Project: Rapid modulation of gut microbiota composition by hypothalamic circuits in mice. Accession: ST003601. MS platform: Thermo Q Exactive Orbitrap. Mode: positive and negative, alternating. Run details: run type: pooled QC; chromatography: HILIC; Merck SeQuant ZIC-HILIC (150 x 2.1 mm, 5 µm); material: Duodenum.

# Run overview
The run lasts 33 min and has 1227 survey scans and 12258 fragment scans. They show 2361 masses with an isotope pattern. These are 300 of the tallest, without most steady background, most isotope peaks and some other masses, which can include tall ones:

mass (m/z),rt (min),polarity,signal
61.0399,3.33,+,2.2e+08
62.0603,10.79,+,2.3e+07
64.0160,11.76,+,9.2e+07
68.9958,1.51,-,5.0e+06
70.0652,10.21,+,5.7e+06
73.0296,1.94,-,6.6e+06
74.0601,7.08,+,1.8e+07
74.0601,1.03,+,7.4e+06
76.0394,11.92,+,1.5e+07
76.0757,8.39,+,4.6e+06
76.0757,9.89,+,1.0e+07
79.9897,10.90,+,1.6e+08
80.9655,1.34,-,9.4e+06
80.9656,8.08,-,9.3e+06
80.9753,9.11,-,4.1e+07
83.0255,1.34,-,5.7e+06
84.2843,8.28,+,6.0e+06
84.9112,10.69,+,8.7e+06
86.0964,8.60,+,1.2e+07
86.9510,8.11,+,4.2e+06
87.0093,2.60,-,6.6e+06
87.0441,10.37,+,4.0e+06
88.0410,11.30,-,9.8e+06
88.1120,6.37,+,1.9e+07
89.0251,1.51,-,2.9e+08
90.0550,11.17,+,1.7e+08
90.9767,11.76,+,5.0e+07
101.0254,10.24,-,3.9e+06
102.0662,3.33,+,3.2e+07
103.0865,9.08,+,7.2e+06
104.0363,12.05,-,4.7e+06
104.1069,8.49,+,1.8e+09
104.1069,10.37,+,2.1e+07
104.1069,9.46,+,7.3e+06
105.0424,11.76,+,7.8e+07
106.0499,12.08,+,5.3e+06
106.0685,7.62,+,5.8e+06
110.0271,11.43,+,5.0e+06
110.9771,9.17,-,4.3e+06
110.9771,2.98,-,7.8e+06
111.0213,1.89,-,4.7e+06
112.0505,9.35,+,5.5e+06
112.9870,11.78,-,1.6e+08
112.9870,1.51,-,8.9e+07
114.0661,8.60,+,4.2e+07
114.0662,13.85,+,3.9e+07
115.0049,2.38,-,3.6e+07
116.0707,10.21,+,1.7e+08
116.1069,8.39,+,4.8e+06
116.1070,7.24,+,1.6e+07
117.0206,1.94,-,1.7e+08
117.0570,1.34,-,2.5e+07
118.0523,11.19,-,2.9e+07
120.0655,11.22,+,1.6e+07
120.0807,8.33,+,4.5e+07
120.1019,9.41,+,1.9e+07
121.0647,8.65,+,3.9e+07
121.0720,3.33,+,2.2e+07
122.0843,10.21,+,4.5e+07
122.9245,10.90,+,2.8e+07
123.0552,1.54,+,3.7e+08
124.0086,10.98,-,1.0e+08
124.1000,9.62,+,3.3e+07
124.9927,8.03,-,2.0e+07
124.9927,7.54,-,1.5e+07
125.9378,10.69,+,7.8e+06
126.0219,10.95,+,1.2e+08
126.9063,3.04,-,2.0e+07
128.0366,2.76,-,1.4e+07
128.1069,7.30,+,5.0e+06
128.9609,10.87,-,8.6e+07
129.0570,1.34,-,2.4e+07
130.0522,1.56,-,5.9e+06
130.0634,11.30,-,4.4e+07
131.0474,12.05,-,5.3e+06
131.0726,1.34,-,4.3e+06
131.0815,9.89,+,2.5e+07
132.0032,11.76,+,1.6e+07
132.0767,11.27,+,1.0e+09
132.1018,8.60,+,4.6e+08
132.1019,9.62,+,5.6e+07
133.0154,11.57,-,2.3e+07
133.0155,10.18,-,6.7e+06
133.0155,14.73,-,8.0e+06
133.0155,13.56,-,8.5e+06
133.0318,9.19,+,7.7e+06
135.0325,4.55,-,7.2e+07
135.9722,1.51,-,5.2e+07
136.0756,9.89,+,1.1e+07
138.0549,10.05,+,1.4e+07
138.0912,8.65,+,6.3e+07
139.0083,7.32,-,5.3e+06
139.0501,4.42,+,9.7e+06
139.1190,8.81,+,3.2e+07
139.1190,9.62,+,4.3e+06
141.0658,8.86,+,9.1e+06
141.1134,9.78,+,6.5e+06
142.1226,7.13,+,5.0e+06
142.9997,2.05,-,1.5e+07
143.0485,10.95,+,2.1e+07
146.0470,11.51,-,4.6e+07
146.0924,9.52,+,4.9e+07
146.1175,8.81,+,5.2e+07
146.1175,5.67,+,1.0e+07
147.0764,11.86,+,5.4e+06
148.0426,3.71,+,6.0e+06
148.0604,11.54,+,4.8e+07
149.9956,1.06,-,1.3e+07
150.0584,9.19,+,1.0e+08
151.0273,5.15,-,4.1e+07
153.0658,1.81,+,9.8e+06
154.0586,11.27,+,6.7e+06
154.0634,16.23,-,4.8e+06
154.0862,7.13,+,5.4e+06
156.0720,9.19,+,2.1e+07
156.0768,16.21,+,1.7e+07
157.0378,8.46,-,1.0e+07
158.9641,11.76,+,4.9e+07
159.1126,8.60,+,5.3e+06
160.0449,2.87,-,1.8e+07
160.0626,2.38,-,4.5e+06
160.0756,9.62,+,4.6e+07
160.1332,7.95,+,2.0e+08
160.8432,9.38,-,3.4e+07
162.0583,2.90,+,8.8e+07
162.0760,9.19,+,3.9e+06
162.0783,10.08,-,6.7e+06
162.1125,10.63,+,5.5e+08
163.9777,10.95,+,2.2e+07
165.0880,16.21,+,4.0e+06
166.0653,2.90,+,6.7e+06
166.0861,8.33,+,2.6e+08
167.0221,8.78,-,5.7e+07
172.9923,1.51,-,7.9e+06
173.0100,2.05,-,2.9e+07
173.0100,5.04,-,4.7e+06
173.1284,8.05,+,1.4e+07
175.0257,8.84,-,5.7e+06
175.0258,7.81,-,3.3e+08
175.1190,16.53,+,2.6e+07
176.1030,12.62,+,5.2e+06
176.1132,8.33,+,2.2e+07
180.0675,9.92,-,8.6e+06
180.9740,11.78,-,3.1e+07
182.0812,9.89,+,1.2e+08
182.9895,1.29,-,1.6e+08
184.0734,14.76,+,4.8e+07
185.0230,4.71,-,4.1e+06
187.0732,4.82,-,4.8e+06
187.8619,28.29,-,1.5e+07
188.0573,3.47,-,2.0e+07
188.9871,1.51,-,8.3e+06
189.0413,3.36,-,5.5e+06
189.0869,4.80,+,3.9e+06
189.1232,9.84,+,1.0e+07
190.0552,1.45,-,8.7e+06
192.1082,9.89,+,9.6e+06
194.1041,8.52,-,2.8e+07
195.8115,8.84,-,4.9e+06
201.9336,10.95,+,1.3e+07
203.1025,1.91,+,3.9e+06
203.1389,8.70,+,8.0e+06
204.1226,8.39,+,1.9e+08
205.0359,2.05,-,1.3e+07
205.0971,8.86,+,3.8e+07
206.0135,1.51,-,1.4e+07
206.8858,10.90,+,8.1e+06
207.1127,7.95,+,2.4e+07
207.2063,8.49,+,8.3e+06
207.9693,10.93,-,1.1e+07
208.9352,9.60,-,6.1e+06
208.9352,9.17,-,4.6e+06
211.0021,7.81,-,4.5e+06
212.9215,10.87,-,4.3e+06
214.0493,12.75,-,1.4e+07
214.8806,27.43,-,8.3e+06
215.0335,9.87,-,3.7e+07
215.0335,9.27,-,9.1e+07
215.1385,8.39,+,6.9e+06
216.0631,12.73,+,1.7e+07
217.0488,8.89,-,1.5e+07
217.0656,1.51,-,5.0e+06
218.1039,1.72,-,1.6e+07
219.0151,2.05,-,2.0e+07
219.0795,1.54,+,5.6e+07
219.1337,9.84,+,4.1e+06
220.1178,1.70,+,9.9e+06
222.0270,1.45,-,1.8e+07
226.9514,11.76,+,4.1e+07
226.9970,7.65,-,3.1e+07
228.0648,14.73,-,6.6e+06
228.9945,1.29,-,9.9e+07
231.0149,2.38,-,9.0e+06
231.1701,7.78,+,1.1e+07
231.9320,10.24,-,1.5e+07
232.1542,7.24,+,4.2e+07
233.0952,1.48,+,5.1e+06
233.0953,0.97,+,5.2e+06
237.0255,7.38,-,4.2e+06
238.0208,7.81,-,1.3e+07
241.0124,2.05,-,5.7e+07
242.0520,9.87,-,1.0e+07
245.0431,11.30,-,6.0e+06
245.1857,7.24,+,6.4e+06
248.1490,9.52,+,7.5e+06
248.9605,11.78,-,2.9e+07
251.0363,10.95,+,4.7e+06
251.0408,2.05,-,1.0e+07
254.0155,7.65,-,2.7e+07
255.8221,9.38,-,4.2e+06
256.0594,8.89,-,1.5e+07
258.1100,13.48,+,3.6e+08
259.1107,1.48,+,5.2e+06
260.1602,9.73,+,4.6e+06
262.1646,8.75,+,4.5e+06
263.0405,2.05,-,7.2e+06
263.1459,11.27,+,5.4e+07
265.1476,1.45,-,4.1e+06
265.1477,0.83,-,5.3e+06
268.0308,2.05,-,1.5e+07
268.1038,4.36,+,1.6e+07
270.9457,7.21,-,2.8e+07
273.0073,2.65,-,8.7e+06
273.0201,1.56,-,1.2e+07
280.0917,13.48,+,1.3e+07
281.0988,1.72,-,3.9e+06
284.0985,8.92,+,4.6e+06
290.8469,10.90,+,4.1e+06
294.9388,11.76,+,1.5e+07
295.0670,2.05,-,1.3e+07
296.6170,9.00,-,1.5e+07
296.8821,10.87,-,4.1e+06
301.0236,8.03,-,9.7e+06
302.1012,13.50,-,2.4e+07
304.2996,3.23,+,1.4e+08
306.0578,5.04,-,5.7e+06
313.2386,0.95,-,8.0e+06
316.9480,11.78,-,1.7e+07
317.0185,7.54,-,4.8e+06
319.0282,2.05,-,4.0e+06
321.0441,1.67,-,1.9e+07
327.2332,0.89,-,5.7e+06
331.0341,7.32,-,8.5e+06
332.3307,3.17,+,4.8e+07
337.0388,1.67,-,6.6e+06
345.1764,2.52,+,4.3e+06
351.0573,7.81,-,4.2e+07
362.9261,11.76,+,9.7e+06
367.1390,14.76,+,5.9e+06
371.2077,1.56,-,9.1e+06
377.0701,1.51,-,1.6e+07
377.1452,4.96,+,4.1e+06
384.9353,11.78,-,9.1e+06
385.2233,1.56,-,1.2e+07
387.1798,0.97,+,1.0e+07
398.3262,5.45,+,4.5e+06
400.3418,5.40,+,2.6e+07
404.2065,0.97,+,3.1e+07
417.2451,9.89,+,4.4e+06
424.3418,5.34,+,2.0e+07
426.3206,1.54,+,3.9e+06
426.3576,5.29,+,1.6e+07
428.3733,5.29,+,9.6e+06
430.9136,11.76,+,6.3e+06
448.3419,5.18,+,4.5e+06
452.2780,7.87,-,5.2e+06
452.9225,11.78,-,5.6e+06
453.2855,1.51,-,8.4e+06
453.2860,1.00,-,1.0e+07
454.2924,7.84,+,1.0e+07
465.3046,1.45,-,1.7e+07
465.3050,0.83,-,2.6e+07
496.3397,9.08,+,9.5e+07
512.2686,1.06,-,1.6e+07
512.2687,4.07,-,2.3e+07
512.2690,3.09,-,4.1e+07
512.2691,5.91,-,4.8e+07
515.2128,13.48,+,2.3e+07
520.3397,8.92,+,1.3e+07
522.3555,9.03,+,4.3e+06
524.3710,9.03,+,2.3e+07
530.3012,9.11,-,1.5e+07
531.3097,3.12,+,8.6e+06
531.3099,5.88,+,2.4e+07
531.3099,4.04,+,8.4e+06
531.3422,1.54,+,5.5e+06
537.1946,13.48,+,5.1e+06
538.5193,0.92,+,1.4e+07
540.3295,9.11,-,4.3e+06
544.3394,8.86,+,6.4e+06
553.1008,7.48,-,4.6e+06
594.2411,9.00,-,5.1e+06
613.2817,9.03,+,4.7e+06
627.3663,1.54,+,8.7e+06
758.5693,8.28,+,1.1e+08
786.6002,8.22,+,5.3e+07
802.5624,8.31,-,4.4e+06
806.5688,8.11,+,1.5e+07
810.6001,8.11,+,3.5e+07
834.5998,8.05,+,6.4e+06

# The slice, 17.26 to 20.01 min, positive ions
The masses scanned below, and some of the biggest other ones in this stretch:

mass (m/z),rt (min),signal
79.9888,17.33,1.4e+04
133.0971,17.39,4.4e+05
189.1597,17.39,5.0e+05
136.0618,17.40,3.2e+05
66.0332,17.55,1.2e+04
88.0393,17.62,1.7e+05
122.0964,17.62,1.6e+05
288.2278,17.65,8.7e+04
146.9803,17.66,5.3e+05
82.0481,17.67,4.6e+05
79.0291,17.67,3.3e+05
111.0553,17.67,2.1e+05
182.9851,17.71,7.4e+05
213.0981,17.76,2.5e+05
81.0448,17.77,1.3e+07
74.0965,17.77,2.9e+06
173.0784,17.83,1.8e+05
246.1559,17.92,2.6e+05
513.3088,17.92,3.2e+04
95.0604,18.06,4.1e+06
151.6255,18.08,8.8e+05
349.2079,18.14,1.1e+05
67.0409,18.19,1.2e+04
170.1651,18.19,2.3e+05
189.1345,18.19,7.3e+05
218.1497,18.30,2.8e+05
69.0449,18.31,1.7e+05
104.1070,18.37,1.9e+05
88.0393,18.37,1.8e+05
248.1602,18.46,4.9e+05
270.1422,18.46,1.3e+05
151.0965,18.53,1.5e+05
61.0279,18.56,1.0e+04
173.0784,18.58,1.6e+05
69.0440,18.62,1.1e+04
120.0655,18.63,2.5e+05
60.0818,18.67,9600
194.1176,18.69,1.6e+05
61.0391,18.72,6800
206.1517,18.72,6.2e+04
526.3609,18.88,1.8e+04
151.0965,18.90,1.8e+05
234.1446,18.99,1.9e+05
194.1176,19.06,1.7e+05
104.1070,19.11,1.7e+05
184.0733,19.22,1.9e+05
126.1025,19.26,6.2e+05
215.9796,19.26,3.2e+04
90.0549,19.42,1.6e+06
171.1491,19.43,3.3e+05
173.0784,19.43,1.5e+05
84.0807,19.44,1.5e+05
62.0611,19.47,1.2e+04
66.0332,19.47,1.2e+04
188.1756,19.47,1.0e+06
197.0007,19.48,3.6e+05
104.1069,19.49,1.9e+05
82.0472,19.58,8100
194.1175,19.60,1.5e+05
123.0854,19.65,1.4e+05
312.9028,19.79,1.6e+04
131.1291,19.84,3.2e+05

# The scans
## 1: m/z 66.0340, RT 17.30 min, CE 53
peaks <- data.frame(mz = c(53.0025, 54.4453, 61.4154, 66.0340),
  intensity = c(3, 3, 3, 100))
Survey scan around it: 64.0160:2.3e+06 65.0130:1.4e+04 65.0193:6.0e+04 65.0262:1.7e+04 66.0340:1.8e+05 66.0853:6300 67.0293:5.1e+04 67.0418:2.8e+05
Ion formula probably C4H4N+. This ion alone may not settle the call.

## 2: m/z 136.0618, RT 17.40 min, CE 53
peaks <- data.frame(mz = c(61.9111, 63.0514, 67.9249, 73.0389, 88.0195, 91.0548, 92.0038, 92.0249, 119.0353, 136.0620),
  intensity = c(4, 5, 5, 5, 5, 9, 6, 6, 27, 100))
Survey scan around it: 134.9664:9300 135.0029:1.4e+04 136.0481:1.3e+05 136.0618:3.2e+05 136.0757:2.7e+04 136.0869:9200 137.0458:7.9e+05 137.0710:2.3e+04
Ion formula probably C5H6N5+.

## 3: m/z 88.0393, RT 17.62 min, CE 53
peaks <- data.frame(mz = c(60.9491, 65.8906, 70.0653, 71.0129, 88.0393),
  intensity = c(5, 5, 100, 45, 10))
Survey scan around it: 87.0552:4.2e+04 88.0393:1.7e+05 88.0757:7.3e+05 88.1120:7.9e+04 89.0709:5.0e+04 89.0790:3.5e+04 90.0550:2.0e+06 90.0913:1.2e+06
Composition C3H6NO2+; not identified further. The spectrum may be mixed.

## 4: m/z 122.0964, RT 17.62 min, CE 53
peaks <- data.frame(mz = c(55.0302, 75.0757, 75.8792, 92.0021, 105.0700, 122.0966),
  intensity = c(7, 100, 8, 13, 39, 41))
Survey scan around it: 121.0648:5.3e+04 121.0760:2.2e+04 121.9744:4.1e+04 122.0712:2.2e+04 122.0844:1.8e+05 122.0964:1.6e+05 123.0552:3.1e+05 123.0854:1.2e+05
Ion formula probably C8H12N+. The spectrum may be mixed.

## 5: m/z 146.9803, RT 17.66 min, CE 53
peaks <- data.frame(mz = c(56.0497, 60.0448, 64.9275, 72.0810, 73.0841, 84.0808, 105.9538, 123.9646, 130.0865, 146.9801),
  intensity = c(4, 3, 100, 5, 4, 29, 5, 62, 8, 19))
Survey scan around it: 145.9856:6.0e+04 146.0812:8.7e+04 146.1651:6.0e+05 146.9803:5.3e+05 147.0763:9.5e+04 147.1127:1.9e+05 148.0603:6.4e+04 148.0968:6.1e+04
Likely inorganic or metal-containing ion.

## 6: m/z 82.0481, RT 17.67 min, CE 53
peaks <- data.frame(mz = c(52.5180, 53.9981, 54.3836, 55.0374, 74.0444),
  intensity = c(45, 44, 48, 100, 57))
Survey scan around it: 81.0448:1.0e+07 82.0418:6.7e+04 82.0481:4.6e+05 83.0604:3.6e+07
Composition C4H5N2+; not identified further. What was isolated is the M+1 isotope of that ion.

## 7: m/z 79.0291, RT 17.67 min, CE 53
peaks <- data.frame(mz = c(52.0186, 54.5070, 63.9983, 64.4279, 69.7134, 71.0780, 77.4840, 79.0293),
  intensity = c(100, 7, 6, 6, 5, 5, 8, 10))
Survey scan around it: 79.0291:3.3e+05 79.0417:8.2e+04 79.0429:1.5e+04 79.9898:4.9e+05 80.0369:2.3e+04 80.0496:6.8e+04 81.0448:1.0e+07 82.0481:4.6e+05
C4H3N2+; most likely C4H2N2 as [M+H]+. No structure assigned.
Assigned peaks: 52.0186 C3H2N+ loss of HCN | 79.0293 C4H3N2+ precursor
Chance of each structure for C4H2N2 [M+H]+: fumaronitrile, N#CC=CC#N: 12% | 2,6-diazabicyclo[2.2.0]hexa-1(6),2,4-triene, c1nc2ncc1-2: 3% | other: 85%

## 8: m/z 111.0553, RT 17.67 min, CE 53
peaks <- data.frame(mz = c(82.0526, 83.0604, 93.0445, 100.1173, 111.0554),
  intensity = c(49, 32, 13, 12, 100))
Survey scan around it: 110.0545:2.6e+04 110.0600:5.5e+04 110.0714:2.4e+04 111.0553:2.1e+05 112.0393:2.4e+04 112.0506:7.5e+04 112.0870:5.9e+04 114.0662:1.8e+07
Tentatively Imidazole-4-acetaldehyde, O=CCc1c[nH]cn1 or a related isomer (C5H6N2O, [M+H]+).
Assigned peaks: 83.0604 C4H7N2+ loss of CO | 93.0445 C5H5N2+ loss of H2O | 111.0554 C5H7N2O+ precursor
Chance of each structure for C5H6N2O [M+H]+: Imidazole-4-acetaldehyde, O=CCc1c[nH]cn1: 46% | other: 54%

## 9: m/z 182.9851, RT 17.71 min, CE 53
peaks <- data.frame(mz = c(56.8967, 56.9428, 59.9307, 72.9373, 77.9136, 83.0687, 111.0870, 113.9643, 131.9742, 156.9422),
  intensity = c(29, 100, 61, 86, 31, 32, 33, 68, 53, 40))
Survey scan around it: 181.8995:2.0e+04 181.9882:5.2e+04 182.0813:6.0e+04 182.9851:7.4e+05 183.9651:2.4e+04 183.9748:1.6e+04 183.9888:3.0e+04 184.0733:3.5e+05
Likely inorganic or metal-containing ion.

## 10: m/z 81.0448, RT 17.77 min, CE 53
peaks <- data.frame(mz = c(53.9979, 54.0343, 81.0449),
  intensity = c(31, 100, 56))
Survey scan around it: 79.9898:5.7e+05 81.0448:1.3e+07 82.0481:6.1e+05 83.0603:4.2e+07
C4H5N2+; most likely C4H4N2 as [M+H]+. No structure assigned.
Assigned peaks: 54.0343 C3H4N+ loss of HCN | 81.0449 C4H5N2+ precursor
Chance of each structure for C4H4N2 [M+H]+: Pyrimidine, c1cncnc1: 29% | Pyridazine, c1ccnnc1: 7% | Pyrazine, c1cnccn1: 7% | other: 57%

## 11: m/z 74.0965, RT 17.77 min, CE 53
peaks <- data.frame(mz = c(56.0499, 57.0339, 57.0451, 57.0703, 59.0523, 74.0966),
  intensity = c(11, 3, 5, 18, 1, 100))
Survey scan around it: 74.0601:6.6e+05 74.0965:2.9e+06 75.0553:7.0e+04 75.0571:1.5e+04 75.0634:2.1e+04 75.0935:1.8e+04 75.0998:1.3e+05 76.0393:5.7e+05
Composition C4H12N+; not identified further.

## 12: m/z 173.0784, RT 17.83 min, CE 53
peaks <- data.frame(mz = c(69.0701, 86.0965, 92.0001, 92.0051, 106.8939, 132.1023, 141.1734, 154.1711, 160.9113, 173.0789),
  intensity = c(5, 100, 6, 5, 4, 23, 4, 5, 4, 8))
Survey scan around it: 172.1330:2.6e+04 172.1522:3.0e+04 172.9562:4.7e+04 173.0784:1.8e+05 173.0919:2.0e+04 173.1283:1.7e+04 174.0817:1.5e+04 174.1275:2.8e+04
No confident formula. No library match.

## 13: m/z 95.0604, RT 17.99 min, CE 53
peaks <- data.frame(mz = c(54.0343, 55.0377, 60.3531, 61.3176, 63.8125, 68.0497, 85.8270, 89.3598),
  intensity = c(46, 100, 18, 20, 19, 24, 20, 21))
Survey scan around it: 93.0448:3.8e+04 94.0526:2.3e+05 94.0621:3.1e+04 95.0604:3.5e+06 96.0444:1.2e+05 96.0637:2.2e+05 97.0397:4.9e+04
Composition C5H7N2+; not identified further. Much of the strong signal is not assigned to this ion.

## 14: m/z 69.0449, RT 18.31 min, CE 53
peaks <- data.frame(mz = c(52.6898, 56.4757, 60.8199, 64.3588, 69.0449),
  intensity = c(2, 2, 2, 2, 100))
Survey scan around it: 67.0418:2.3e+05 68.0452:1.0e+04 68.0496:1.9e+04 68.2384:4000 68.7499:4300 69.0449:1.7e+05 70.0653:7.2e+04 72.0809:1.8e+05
Ion formula probably C3H5N2+. May be an in-source fragment.

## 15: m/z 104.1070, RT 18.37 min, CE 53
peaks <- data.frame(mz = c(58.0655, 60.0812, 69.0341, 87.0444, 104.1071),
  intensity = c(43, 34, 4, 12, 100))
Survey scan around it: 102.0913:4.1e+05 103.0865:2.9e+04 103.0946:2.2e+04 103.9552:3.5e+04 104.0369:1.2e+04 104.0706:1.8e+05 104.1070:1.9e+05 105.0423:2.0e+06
Tentatively Choline, C[N+](C)(C)CCO or a related isomer (C5H14NO, [M]+). Class: Organonitrogen compounds. The spectrum may be mixed.
Assigned peaks: 58.0655 C3H8N+ loss of C2H6O | 60.0812 C3H10N+ loss of C2H4O | 104.1071 C5H14NO+ precursor
Chance of each structure for C5H14NO [M]+: Choline, C[N+](C)(C)CCO: 45% | other: 55%

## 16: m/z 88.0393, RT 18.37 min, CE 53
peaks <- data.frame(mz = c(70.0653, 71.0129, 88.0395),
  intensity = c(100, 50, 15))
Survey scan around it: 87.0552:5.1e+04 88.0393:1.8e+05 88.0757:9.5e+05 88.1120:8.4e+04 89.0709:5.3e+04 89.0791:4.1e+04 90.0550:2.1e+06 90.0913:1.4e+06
Composition C3H6NO2+; not identified further. The spectrum may be mixed.

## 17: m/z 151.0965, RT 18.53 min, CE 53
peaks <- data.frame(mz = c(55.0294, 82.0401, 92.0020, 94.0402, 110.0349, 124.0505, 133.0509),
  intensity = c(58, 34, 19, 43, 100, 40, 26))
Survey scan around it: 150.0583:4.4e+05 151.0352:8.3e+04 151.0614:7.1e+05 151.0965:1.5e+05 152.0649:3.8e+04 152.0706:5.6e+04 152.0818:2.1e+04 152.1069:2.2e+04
C6H15O4+; most likely C6H14O4 as [M+H]+. No structure assigned. The spectrum may be mixed.

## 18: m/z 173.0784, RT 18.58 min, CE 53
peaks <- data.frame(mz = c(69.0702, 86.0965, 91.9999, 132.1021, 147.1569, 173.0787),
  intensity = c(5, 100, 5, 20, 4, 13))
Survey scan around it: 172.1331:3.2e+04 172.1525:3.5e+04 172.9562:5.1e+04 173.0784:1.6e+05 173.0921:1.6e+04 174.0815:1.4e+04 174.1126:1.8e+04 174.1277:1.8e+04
No confident formula. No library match.

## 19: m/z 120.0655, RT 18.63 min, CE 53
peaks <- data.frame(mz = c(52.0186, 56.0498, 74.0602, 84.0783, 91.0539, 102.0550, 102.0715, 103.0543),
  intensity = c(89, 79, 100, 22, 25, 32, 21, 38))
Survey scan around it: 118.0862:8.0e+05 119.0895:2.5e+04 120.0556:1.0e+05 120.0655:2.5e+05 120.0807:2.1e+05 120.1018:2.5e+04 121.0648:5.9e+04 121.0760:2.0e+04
Tentatively threonine, CC(O)C(N)C(=O)O or a related isomer (C4H9NO3, [M+H]+). Class: Carboxylic acids and derivatives. The spectrum may be mixed.
Assigned peaks: 52.0186 C3H2N+ | 56.0498 C3H6N+ loss of CH2O2 + H2O | 74.0602 C3H8NO+ loss of CH2O2 | 102.0550 C4H8NO2+ loss of H2O
Chance of each structure for C4H9NO3 [M+H]+: threonine, CC(O)C(N)C(=O)O: 29% | O=C(O)CNCCO: 10% | Homoserine, NC(CCO)C(=O)O: 7% | other: 54%

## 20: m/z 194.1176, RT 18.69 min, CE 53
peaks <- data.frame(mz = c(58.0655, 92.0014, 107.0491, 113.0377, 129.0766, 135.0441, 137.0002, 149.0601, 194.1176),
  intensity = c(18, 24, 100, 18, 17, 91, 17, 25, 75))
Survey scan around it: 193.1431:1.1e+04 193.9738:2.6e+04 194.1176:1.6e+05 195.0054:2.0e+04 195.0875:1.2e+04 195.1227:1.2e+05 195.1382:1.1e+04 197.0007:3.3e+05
Neutral losses: C2H7N to 149.0601, C3H9N to 135.0441. By mass alone: 107.0491 C7H7O+, 58.0655 C3H8N+. No confident formula. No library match.

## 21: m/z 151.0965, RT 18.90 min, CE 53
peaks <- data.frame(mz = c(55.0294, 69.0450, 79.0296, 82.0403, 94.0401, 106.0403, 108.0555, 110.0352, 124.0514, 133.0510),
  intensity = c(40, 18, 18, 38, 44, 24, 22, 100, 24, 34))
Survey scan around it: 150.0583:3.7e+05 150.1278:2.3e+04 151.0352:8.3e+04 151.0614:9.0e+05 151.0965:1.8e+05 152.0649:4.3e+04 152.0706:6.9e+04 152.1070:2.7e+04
Composition C6H15O4+; not identified further. The spectrum may be mixed.

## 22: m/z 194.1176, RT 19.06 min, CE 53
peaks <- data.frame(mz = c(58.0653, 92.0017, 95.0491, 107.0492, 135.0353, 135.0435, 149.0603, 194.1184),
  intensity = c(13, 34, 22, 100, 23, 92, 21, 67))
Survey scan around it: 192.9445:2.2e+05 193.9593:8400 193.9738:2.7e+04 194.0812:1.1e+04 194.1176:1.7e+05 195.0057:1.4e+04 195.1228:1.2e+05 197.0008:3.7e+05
Neutral losses: C2H7N to 149.0603, C3H9N to 135.0435. By mass alone: 107.0492 C7H7O+, 95.0491 C6H7O+, 58.0653 C3H8N+. No confident formula. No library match.

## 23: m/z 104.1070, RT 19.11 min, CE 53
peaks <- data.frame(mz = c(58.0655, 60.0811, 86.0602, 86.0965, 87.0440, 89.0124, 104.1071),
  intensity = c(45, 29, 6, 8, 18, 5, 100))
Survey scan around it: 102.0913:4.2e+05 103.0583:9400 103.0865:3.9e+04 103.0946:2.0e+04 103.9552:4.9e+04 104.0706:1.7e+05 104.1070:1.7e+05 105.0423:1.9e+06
Tentatively Choline, C[N+](C)(C)CCO or a related isomer (C5H14NO, [M]+). Class: Organonitrogen compounds. The spectrum may be mixed.
Assigned peaks: 58.0655 C3H8N+ loss of C2H6O | 60.0811 C3H10N+ loss of C2H4O | 86.0965 C5H12N+ loss of H2O | 104.1071 C5H14NO+ precursor
Chance of each structure for C5H14NO [M]+: Choline, C[N+](C)(C)CCO: 43% | other: 57%

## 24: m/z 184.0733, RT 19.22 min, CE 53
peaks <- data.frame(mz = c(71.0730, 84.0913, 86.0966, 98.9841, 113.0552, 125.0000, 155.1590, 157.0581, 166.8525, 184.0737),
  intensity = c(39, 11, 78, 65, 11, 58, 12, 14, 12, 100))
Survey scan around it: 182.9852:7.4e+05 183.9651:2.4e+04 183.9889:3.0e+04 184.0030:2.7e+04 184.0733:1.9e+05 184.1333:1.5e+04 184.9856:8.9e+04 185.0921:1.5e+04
Tentatively Phosphocholine, C[N+](C)(C)CCOP(=O)([O-])O or a related isomer (C5H15NO4P, [M]+).
Assigned peaks: 86.0966 C5H12N+ loss of H3PO4 | 98.9841 H4O4P+ loss of C5H11N | 125.0000 C2H6O4P+ loss of C3H9N | 184.0737 C5H15NO4P+ precursor
Chance of each structure for C5H14NO4P [M]+: Phosphocholine, C[N+](C)(C)CCOP(=O)([O-])O: 47% | other: 53%

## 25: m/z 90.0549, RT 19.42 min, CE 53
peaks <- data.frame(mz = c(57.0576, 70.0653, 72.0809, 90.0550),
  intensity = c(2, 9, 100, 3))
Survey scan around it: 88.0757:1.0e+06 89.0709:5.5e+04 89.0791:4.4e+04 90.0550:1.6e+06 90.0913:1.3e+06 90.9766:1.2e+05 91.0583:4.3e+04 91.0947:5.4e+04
Composition C3H8NO2+; not identified further. Much of the strong signal is not assigned to this ion.

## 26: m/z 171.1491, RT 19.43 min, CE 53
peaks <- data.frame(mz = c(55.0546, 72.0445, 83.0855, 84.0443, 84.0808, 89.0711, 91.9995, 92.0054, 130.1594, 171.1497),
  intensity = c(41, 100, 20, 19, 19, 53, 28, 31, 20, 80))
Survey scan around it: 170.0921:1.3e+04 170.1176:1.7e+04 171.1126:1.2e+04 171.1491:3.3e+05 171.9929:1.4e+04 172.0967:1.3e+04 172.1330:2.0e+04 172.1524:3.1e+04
[M+H]+ of C9H18N2O; best candidate, uncertain: 3-Cyclohexyl-1,1-dimethylurea, CN(C)C(=O)NC1CCCCC1.
Assigned peaks: 55.0546 C4H7+ | 72.0445 C3H6NO+ loss of C6H13N | 83.0855 C6H11+ loss of C3H8N2O | 84.0443 C4H6NO+ loss of C5H13N | 84.0808 C5H10N+ loss of C4H9NO | 89.0711 C3H9N2O+ loss of C6H10 | 171.1497 C9H19N2O+ precursor
Chance of each structure for C9H18N2O [M+H]+: 3-Cyclohexyl-1,1-dimethylurea, CN(C)C(=O)NC1CCCCC1: 59% | N,N,4,4,6-pentamethyl-5,6-dihydro-1,3-oxazin-2-amine, CC1CC(C)(C)N=C(N(C)C)O1: 10% | other: 31%

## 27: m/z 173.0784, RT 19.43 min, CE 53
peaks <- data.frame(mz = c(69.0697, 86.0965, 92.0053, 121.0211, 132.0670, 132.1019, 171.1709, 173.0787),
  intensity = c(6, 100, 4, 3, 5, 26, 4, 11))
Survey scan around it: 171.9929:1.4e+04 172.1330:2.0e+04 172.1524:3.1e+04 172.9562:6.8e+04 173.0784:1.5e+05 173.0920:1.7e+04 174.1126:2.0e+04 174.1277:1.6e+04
No confident formula. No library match.

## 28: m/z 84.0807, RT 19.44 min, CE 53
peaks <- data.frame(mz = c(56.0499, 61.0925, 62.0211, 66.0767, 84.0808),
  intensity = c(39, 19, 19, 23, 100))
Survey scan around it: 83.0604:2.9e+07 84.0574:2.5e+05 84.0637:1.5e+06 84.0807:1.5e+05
C5H10N+; most likely C5H9N as [M+H]+. No structure assigned. The spectrum may be mixed.

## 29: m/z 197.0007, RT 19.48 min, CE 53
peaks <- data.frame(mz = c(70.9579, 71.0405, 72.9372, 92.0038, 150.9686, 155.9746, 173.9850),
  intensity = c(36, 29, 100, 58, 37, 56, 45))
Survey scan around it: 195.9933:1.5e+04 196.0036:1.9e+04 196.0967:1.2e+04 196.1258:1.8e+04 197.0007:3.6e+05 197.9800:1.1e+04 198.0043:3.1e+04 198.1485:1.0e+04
Likely inorganic or metal-containing ion.

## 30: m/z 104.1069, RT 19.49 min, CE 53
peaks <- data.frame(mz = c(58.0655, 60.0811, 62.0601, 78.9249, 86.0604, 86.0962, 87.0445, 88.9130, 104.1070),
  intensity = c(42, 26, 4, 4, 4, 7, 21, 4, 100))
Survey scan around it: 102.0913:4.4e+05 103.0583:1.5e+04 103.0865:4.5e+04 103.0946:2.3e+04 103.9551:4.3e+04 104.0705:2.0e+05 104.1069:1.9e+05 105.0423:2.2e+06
Best structure, with high confidence: Choline, C[N+](C)(C)CCO (C5H14NO, [M]+). A better scan would help confirm this. The spectrum may be mixed.
Assigned peaks: 58.0655 C3H8N+ dimethyliminium | 60.0811 C3H10N+ protonated trimethylamine | 62.0601 C2H8NO+ loss of C3H6 | 86.0962 C5H12N+ loss of H2O | 104.1070 C5H14NO+ precursor
Chance of each structure for C5H14NO [M]+: Choline, C[N+](C)(C)CCO: 91% | other: 9%

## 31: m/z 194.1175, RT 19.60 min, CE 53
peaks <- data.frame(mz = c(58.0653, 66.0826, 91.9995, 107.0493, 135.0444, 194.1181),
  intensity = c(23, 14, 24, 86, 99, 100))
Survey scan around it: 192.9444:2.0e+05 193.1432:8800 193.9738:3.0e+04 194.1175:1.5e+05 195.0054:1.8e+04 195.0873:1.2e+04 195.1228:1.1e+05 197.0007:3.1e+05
Neutral losses: C3H9N to 135.0444. By mass alone: 107.0493 C7H7O+, 58.0653 C3H8N+. No confident formula. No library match.

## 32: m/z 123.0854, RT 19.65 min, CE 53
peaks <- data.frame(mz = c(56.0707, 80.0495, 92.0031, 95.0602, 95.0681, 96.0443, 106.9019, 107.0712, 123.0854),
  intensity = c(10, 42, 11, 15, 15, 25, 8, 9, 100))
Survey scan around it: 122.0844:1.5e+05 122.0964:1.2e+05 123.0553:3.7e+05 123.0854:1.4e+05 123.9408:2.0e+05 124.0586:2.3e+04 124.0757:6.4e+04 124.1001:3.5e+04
No confident formula. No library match. The spectrum may be mixed.

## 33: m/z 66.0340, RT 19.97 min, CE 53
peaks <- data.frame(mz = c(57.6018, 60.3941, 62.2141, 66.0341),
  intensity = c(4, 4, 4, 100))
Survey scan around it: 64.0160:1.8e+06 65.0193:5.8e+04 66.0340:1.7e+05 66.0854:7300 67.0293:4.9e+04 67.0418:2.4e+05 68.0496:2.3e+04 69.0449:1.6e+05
Ion formula probably C4H4N+. This ion alone may not settle the call.

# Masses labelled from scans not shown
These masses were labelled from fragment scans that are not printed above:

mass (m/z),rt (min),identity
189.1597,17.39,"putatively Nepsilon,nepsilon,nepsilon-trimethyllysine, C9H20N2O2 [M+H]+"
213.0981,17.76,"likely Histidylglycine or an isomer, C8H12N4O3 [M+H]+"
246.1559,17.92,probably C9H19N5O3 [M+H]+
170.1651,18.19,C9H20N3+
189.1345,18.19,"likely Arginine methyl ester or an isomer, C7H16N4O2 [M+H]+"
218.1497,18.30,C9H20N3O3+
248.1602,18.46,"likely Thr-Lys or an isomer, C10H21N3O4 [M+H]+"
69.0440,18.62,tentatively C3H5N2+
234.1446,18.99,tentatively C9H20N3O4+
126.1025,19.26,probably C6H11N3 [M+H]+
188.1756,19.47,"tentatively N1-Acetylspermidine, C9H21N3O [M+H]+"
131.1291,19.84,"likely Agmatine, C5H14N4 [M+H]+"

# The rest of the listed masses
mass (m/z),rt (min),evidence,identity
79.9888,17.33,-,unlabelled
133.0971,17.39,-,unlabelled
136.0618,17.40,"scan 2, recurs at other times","tentatively C5H6N5+ (perhaps background, or a peak's tail)"
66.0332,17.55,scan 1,tentatively C4H4N+
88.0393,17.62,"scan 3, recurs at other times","probably C3H6NO2+ (the spectrum may be mixed) (perhaps background, or a peak's tail)"
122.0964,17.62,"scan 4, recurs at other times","tentatively C8H12N+ (the spectrum may be mixed) (perhaps background, or a peak's tail)"
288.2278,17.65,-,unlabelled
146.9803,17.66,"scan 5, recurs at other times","probably an inorganic or metal-containing ion (perhaps background, or a peak's tail)"
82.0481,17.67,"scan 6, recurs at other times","perhaps an isotope peak of C4H5N2+ (perhaps background, or a peak's tail)"
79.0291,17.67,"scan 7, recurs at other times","probably C4H2N2 [M+H]+ (perhaps background, or a peak's tail)"
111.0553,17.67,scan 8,"tentatively Imidazole-4-acetaldehyde or an isomer, C5H6N2O [M+H]+"
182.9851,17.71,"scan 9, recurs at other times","probably an inorganic or metal-containing ion (perhaps background, or a peak's tail)"
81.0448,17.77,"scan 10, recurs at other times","probably C4H4N2 [M+H]+ (perhaps background, or a peak's tail)"
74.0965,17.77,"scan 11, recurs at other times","probably C4H12N+ (perhaps background, or a peak's tail)"
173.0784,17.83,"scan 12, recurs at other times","unlabelled (perhaps background, or a peak's tail)"
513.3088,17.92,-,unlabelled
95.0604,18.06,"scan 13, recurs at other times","probably C5H7N2+ (the spectrum may be mixed) (perhaps background, or a peak's tail)"
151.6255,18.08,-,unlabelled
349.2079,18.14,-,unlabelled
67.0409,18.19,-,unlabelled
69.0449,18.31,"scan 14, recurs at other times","tentatively C3H5N2+ (perhaps background, or a peak's tail)"
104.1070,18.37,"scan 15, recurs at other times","tentatively Choline or an isomer, C5H14NO [M]+ (the spectrum may be mixed) (perhaps background, or a peak's tail)"
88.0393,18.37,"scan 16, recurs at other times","probably C3H6NO2+ (the spectrum may be mixed) (perhaps background, or a peak's tail)"
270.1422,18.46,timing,probably [M+Na]+ of the molecule that gives 248.1602 (likely Thr-Lys or an isomer)
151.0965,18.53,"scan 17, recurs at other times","probably C6H14O4 [M+H]+ (the spectrum may be mixed) (perhaps background, or a peak's tail)"
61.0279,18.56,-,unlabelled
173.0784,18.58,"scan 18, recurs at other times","unlabelled (perhaps background, or a peak's tail)"
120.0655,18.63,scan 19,"tentatively threonine or an isomer, C4H9NO3 [M+H]+ (the spectrum may be mixed)"
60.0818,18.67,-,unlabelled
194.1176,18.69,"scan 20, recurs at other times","unlabelled (perhaps background, or a peak's tail)"
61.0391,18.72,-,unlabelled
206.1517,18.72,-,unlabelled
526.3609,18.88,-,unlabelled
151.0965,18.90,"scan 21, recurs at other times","probably C6H15O4+ (the spectrum may be mixed) (perhaps background, or a peak's tail)"
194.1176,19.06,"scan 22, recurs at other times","unlabelled (perhaps background, or a peak's tail)"
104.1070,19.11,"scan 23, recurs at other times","tentatively Choline or an isomer, C5H14NO [M]+ (the spectrum may be mixed) (perhaps background, or a peak's tail)"
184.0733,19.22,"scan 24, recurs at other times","tentatively Phosphocholine or an isomer, C5H15NO4P [M]+ (perhaps background, or a peak's tail)"
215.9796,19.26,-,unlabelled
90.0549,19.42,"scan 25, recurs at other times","probably C3H8NO2+ (the spectrum may be mixed) (perhaps background, or a peak's tail)"
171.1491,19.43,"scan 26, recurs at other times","tentatively 3-Cyclohexyl-1,1-dimethylurea, C9H18N2O [M+H]+ (perhaps background, or a peak's tail)"
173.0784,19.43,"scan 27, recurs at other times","unlabelled (perhaps background, or a peak's tail)"
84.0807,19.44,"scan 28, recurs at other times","probably C5H9N [M+H]+ (the spectrum may be mixed) (perhaps background, or a peak's tail)"
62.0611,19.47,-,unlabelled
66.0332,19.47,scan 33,tentatively C4H4N+
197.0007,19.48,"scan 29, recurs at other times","probably an inorganic or metal-containing ion (perhaps background, or a peak's tail)"
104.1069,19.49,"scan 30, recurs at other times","likely Choline, C5H14NO [M]+ (the spectrum may be mixed) (perhaps background, or a peak's tail)"
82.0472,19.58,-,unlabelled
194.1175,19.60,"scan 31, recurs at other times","unlabelled (perhaps background, or a peak's tail)"
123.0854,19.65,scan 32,unlabelled
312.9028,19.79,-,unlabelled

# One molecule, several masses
- At 18.46 min, 2 masses probably come from one molecule, likely Thr-Lys or an isomer (C10H21N3O4): 248.1602 [M+H]+ and 270.1422 [M+Na]+.